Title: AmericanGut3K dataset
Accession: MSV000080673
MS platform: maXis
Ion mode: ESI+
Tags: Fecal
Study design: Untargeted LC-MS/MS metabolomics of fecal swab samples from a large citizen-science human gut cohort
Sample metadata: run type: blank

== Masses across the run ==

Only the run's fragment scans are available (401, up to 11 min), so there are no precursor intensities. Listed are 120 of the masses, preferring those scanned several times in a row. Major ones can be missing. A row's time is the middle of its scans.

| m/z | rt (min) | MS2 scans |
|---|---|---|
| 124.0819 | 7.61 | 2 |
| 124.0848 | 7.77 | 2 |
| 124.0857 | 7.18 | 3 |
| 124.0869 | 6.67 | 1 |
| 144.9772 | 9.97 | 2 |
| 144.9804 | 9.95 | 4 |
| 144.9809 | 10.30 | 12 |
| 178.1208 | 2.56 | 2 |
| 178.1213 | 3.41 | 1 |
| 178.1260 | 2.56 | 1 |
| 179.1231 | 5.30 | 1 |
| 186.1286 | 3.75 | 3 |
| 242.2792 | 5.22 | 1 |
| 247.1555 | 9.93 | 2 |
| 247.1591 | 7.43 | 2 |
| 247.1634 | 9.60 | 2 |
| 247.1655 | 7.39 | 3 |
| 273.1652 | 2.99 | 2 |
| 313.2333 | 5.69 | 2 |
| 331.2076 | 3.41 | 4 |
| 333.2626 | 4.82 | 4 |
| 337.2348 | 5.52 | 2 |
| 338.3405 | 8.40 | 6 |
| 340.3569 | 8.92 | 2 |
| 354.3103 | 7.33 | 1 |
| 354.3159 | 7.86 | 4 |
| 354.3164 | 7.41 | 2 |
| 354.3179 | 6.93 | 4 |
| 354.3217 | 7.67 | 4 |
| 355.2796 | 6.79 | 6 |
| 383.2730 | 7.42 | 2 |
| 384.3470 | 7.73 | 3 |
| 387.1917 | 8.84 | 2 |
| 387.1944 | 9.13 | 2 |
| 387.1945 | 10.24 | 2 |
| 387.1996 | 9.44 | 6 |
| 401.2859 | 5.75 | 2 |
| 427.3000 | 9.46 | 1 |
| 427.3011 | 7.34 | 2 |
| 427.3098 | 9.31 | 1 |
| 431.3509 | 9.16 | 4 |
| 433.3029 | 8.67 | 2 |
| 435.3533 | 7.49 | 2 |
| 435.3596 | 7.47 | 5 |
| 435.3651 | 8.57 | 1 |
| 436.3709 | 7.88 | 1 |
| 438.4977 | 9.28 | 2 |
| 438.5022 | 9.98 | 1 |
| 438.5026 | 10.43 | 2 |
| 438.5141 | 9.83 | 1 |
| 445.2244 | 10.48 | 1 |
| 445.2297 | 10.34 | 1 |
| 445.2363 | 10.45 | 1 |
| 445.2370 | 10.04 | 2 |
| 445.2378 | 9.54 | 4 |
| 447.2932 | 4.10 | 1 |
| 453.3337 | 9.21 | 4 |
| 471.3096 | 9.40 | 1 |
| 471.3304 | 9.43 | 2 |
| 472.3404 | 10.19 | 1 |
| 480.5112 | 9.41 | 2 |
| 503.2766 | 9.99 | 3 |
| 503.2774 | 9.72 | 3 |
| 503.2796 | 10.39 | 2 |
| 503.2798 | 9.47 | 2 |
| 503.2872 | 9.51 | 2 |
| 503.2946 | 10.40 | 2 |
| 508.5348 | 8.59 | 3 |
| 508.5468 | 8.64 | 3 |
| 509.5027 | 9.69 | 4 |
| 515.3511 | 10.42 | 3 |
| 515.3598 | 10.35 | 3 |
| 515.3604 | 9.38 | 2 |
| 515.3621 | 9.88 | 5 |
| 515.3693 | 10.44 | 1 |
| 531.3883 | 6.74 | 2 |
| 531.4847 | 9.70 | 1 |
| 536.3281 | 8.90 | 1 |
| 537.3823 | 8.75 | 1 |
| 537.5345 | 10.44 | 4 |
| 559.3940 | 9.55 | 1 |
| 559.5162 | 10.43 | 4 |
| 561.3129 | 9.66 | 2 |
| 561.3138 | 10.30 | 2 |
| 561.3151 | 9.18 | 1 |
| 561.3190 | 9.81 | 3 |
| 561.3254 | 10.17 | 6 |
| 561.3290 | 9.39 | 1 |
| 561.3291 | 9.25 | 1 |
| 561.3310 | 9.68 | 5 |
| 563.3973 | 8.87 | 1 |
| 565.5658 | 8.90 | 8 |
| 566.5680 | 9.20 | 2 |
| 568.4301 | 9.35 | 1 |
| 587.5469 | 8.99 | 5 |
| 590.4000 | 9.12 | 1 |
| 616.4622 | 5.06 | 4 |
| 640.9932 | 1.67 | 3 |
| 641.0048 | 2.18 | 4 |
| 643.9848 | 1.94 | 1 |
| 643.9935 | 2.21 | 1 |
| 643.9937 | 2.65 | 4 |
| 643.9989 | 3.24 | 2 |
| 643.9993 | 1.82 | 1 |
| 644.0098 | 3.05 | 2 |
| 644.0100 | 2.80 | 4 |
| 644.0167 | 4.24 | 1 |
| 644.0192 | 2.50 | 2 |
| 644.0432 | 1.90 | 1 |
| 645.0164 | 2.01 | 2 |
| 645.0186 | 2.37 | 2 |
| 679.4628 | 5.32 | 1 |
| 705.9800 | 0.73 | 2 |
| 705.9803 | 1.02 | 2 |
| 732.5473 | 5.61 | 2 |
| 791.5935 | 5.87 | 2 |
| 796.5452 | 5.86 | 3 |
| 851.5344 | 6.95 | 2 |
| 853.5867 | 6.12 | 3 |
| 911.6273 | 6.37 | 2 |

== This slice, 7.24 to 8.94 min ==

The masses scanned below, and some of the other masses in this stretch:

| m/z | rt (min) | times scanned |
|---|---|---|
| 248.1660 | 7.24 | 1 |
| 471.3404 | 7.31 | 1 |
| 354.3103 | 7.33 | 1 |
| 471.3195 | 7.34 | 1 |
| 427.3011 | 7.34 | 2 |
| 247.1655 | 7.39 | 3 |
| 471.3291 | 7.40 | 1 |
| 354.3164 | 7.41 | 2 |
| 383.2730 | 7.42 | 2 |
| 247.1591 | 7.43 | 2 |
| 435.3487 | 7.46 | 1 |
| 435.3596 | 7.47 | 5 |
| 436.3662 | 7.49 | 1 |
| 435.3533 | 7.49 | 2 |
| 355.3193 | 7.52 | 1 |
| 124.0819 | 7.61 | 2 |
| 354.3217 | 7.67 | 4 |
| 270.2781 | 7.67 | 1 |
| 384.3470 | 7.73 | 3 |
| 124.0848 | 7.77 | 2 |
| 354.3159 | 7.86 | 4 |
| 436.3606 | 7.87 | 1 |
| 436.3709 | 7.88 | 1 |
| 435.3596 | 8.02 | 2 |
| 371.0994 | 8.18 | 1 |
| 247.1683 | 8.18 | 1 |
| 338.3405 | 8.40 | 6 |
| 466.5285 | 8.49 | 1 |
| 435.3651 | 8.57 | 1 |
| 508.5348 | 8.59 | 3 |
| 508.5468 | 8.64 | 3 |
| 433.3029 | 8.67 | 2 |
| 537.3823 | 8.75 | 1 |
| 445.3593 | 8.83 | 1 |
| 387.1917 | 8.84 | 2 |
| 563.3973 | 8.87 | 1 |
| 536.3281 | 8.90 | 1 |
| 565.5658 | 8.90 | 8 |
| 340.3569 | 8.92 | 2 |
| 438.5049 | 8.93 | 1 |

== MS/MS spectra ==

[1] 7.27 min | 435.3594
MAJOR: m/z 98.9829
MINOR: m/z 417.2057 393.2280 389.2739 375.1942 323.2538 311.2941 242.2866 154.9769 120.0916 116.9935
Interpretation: The ion is C24H52O4P+. A better scan would help confirm this.

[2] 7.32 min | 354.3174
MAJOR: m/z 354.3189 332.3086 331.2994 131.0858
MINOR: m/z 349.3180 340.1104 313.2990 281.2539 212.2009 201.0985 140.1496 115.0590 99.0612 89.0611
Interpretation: By mass alone: 131.0858 C10H11+.

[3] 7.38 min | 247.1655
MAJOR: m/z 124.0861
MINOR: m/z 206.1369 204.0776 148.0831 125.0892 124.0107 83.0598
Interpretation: The ion is C12H19N6+. A better scan would help confirm this. Confidence 0.91.
Peak formulas, by exact mass: m/z 124.0861 C6H10N3+ | m/z 83.0598 C4H7N2+

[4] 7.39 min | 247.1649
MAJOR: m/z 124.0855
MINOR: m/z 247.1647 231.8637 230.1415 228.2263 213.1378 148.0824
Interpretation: Best ion formula, uncertain: C12H19N6+. A better scan would help confirm this.

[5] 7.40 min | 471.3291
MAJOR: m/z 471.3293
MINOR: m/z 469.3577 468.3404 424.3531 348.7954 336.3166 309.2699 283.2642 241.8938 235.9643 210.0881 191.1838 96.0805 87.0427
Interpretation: Best ion formula, uncertain: C24H48NaO7+. Another ion of the same compound would help confirm this.

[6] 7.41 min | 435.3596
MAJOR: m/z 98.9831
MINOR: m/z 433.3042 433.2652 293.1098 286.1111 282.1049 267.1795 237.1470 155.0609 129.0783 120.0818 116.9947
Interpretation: Best ion formula, uncertain: C24H52O4P+. Confidence 0.62.
Peak formulas, by exact mass: m/z 98.9831 H4O4P+
Structure candidates for C24H51O4P [M+H]+, most likely first: 0.26 Tris(2-ethylhexyl)phosphate, CCCCC(CC)COP(=O)(OCC(CC)CCCC)OCC(CC)CCCC | 0.74 other

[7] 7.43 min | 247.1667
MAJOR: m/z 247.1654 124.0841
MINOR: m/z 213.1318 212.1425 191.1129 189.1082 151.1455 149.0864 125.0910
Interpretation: The ion is C12H19N6+. A better scan would help confirm this. Some main peaks are unassigned, so the spectrum may be mixed.

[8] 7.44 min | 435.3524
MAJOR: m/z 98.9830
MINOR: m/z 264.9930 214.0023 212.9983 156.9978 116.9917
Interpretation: Best ion formula, uncertain: C24H48N2NaO3+. A better scan would help confirm this. Confidence 0.62.
Structure candidates for C24H48N2O3 [M+Na]+, most likely first: 0.31 2-amino-6-(octadecanoylamino)hexanoic acid, CCCCCCCCCCCCCCCCCC(=O)NCCCCC(N)C(=O)O | 0.69 other

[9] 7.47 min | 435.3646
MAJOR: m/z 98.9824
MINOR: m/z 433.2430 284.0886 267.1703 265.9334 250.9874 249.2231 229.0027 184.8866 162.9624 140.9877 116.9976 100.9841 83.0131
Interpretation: Best ion formula, uncertain: C24H51O6+. A better scan would help confirm this. Some main peaks are unassigned, so the spectrum may be mixed.

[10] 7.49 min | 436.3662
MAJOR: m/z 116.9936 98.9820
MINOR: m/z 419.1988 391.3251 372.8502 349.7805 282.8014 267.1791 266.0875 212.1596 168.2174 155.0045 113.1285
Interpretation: Best ion formula, uncertain: C24H52O4P+. The selected precursor is its M+1 isotope peak.

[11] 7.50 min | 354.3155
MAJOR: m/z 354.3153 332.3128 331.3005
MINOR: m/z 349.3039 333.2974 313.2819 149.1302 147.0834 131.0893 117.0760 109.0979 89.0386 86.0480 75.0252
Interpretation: By mass alone: 89.0386 C7H5+.

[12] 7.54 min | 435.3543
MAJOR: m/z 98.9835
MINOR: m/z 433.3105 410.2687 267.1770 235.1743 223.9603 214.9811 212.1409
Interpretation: [M+Na]+ of C24H48N2O3; a weak lead is 2-amino-6-(octadecanoylamino)hexanoic acid, CCCCCCCCCCCCCCCCCC(=O)NCCCCC(N)C(=O)O or something close to it. A better scan would help confirm this. Confidence 0.54.

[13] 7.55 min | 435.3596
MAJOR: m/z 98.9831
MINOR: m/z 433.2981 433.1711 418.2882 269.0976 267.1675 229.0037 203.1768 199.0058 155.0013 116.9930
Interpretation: C24H52O4P+; most likely C24H51O4P as [M+H]+. No structure assigned. Confidence 0.91. Likely class: Organic phosphoric acids and derivatives. A better scan would help confirm this.
Peak formulas, by exact mass: m/z 98.9831 H4O4P+
Structure candidates for C24H51O4P [M+H]+, most likely first: 0.23 Tris(2-ethylhexyl)phosphate, CCCCC(CC)COP(=O)(OCC(CC)CCCC)OCC(CC)CCCC | 0.16 trioctyl phosphate, CCCCCCCCOP(=O)(OCCCCCCCC)OCCCCCCCC | 0.12 didodecyl hydrogen phosphate, CCCCCCCCCCCCOP(=O)(O)OCCCCCCCCCCCC | 0.08 dodecyl dihexyl phosphate, CCCCCCCCCCCCOP(=O)(OCCCCCC)OCCCCCC | 0.04 trioctan-4-yl phosphate, CCCCC(CCC)OP(=O)(OC(CCC)CCCC)OC(CCC)CCCC | 0.37 other

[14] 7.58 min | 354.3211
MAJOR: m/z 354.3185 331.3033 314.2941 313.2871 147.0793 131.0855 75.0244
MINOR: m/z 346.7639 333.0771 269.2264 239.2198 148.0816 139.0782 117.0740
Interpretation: By mass alone: 131.0855 C10H11+.

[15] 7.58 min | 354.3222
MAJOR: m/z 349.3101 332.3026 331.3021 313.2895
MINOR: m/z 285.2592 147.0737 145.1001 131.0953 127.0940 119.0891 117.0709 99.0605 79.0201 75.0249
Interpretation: By mass alone: 145.1001 C11H13+.

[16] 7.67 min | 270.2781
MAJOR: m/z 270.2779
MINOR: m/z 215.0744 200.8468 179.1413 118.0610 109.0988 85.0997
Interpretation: Best ion formula, uncertain: C17H36NO+. A better scan would help confirm this.

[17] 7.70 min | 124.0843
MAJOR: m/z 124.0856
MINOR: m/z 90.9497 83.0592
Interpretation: Best ion formula, uncertain: C6H10N3+. Confidence 0.69.
Peak formulas, by exact mass: m/z 124.0856 C6H10N3+ (precursor) | m/z 83.0592 C4H7N2+ (C2H3N lost)

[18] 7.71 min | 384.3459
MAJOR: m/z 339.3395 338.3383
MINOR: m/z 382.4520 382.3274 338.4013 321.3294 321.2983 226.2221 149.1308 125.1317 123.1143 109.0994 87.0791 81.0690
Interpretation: The ion is C23H46NO3+. A better scan would help confirm this.

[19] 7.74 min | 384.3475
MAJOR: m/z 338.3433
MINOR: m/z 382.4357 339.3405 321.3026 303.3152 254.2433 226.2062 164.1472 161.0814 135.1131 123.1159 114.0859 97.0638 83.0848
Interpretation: The ion is C23H46NO3+.

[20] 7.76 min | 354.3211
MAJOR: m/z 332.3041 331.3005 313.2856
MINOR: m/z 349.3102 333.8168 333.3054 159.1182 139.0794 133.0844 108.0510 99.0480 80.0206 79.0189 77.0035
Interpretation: Not annotated.

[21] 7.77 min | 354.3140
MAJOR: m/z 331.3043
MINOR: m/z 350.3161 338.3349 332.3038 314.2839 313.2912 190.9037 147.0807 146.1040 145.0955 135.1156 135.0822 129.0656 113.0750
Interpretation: The ion is C23H41NNa+. Another ion of the same compound would help confirm this. Some main peaks are unassigned, so the spectrum may be mixed.

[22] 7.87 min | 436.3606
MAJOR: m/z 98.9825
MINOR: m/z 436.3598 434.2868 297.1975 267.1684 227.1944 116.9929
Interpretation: Best ion formula, uncertain: C24H52O4P+. The selected precursor is its M+1 isotope peak.

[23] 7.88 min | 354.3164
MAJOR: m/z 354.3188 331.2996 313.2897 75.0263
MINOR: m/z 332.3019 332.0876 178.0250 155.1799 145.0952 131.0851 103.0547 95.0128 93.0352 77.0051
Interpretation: By mass alone: 155.1799 C11H23+, 131.0851 C10H11+, 103.0547 C8H7+, 95.0128 C5H3O2+.

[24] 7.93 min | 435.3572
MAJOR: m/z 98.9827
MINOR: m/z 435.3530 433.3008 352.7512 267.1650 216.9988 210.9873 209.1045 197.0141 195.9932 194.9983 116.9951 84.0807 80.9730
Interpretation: The ion is C24H52O4P+. A better scan would help confirm this.

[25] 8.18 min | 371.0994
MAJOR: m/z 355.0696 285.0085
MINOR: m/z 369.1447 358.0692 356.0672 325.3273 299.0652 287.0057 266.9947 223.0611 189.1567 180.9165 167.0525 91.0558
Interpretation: Likely siloxane background ion. Confidence 0.95.

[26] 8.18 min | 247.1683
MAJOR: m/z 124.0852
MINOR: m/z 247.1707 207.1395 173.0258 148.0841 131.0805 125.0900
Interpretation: Best ion formula, uncertain: C12H19N6+. A better scan would help confirm this. Some main peaks are unassigned, so the spectrum may be mixed.

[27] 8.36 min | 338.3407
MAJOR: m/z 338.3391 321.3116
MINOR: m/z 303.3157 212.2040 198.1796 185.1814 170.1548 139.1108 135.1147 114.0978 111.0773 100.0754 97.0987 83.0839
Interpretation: Best ion formula, uncertain: C22H44NO+.

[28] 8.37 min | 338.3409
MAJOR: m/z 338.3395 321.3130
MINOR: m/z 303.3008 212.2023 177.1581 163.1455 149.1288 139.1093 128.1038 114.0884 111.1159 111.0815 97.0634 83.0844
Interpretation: Likely the lipid FA 22:1 amide (C22H43NO, [M+H]+).

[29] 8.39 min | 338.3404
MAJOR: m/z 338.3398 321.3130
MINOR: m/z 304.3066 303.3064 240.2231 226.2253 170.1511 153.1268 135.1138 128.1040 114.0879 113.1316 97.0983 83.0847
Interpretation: Likely the lipid FA 22:1 amide (C22H43NO, [M+H]+).

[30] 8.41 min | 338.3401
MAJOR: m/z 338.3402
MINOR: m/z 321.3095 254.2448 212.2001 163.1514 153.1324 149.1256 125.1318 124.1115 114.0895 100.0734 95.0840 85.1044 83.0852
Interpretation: The ion is C22H44NO+. A better scan would help confirm this.

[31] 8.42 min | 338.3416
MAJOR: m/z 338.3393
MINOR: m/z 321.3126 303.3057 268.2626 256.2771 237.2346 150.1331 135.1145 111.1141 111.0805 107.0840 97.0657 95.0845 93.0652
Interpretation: Best ion formula, uncertain: C22H44NO+.

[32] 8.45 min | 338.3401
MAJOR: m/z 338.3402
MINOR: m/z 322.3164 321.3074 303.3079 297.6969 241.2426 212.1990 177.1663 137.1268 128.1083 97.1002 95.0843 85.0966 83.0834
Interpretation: Likely the lipid FA 22:1 amide (C22H43NO, [M+H]+).

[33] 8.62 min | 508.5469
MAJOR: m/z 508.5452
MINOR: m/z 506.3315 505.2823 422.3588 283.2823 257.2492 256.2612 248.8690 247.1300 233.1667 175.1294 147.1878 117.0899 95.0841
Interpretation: Best ion formula, uncertain: C34H70NO+. A better scan would help confirm this.

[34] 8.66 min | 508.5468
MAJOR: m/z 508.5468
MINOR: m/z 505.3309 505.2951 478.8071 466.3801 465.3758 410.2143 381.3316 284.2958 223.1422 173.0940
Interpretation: Best ion formula, uncertain: C34H70NO+. A better scan would help confirm this.

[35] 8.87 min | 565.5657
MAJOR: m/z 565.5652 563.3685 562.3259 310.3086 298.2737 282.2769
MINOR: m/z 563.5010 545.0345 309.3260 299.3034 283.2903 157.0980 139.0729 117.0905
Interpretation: Best ion formula, uncertain: C36H73N2O2+. Confidence 0.63.
Peak formulas, by exact mass: m/z 565.5652 C36H73N2O2+ (precursor) | m/z 310.3086 C20H40NO+ | m/z 309.3260 C20H41N2+ | m/z 299.3034 C18H39N2O+ | m/z 298.2737 C18H36NO2+ | m/z 282.2769 C18H36NO+ | m/z 117.0905 C6H13O2+
Structure candidates for C36H72N2O2 [M+H]+, most likely first: 0.19 N-[2-(hexadecanoylamino)ethyl]octadecanamide, CCCCCCCCCCCCCCCCCC(=O)NCCNC(=O)CCCCCCCCCCCCCCC | 0.06 N-[4-(hexadecanoylamino)butyl]hexadecanamide, CCCCCCCCCCCCCCCC(=O)NCCCCNC(=O)CCCCCCCCCCCCCCC | 0.75 other

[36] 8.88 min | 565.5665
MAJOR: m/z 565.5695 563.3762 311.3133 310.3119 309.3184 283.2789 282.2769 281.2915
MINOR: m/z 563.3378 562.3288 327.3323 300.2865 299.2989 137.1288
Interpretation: Best ion formula, uncertain: C36H73N2O2+.

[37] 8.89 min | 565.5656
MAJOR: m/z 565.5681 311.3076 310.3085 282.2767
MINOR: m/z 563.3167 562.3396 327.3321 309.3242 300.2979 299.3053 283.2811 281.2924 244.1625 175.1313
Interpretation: [M+H]+ of C36H72N2O2; a weak lead is N-[2-(hexadecanoylamino)ethyl]octadecanamide, CCCCCCCCCCCCCCCCCC(=O)NCCNC(=O)CCCCCCCCCCCCCCC or something close to it. A better scan would help confirm this. Confidence 0.69.
Peak formulas, by exact mass: m/z 565.5681 C36H73N2O2+ (precursor) | m/z 310.3085 C20H40NO+ | m/z 309.3242 C20H41N2+ | m/z 299.3053 C18H39N2O+ | m/z 282.2767 C18H36NO+

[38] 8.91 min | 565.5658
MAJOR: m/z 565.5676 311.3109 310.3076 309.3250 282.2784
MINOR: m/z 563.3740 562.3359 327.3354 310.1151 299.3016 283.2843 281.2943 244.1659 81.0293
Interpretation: The ion is C36H73N2O2+. A better scan would help confirm this.

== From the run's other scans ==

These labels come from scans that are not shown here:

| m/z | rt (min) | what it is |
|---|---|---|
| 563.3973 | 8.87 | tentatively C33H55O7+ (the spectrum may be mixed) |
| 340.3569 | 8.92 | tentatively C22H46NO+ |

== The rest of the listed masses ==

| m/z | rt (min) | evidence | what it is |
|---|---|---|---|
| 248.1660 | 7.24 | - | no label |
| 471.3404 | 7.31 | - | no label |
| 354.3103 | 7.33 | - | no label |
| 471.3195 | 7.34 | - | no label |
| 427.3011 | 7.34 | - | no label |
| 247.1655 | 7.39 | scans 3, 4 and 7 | probably C12H19N6+ |
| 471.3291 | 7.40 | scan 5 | tentatively C24H48NaO7+ |
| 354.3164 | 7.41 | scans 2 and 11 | no label |
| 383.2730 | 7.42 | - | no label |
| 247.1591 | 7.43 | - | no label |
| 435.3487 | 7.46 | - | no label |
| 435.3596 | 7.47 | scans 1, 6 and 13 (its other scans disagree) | probably C24H51O4P [M+H]+ |
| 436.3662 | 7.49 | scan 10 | perhaps an isotope peak of C24H52O4P+ |
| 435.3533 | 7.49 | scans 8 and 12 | tentatively 2-amino-6-(octadecanoylamino)hexanoic acid or an isomer, C24H48N2O3 [M+Na]+ |
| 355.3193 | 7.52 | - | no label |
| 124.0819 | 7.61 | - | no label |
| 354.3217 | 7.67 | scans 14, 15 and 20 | no label |
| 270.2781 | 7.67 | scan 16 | tentatively C17H36NO+ |
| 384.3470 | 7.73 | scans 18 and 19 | probably C23H46NO3+ |
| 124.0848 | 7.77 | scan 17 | tentatively C6H10N3+ |
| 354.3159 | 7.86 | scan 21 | probably C23H41NNa+ (the spectrum may be mixed) |
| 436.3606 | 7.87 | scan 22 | perhaps an isotope peak of C24H52O4P+ |
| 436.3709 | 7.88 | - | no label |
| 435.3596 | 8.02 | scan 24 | probably C24H52O4P+ |
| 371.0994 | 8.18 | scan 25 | probably a siloxane background ion |
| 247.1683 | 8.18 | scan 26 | tentatively C12H19N6+ (the spectrum may be mixed) |
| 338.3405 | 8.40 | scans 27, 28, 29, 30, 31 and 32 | likely FA 22:1 amide, C22H43NO [M+H]+, usually a lab contaminant |
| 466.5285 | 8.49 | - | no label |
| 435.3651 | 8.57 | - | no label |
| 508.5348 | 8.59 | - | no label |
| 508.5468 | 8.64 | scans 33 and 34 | tentatively C34H70NO+ |
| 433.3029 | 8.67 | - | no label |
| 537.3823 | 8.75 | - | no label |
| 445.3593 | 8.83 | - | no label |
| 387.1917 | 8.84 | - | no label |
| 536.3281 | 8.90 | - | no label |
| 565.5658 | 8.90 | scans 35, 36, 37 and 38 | tentatively N-[2-(hexadecanoylamino)ethyl]octadecanamide or an isomer, C36H72N2O2 [M+H]+, usually a lab contaminant |
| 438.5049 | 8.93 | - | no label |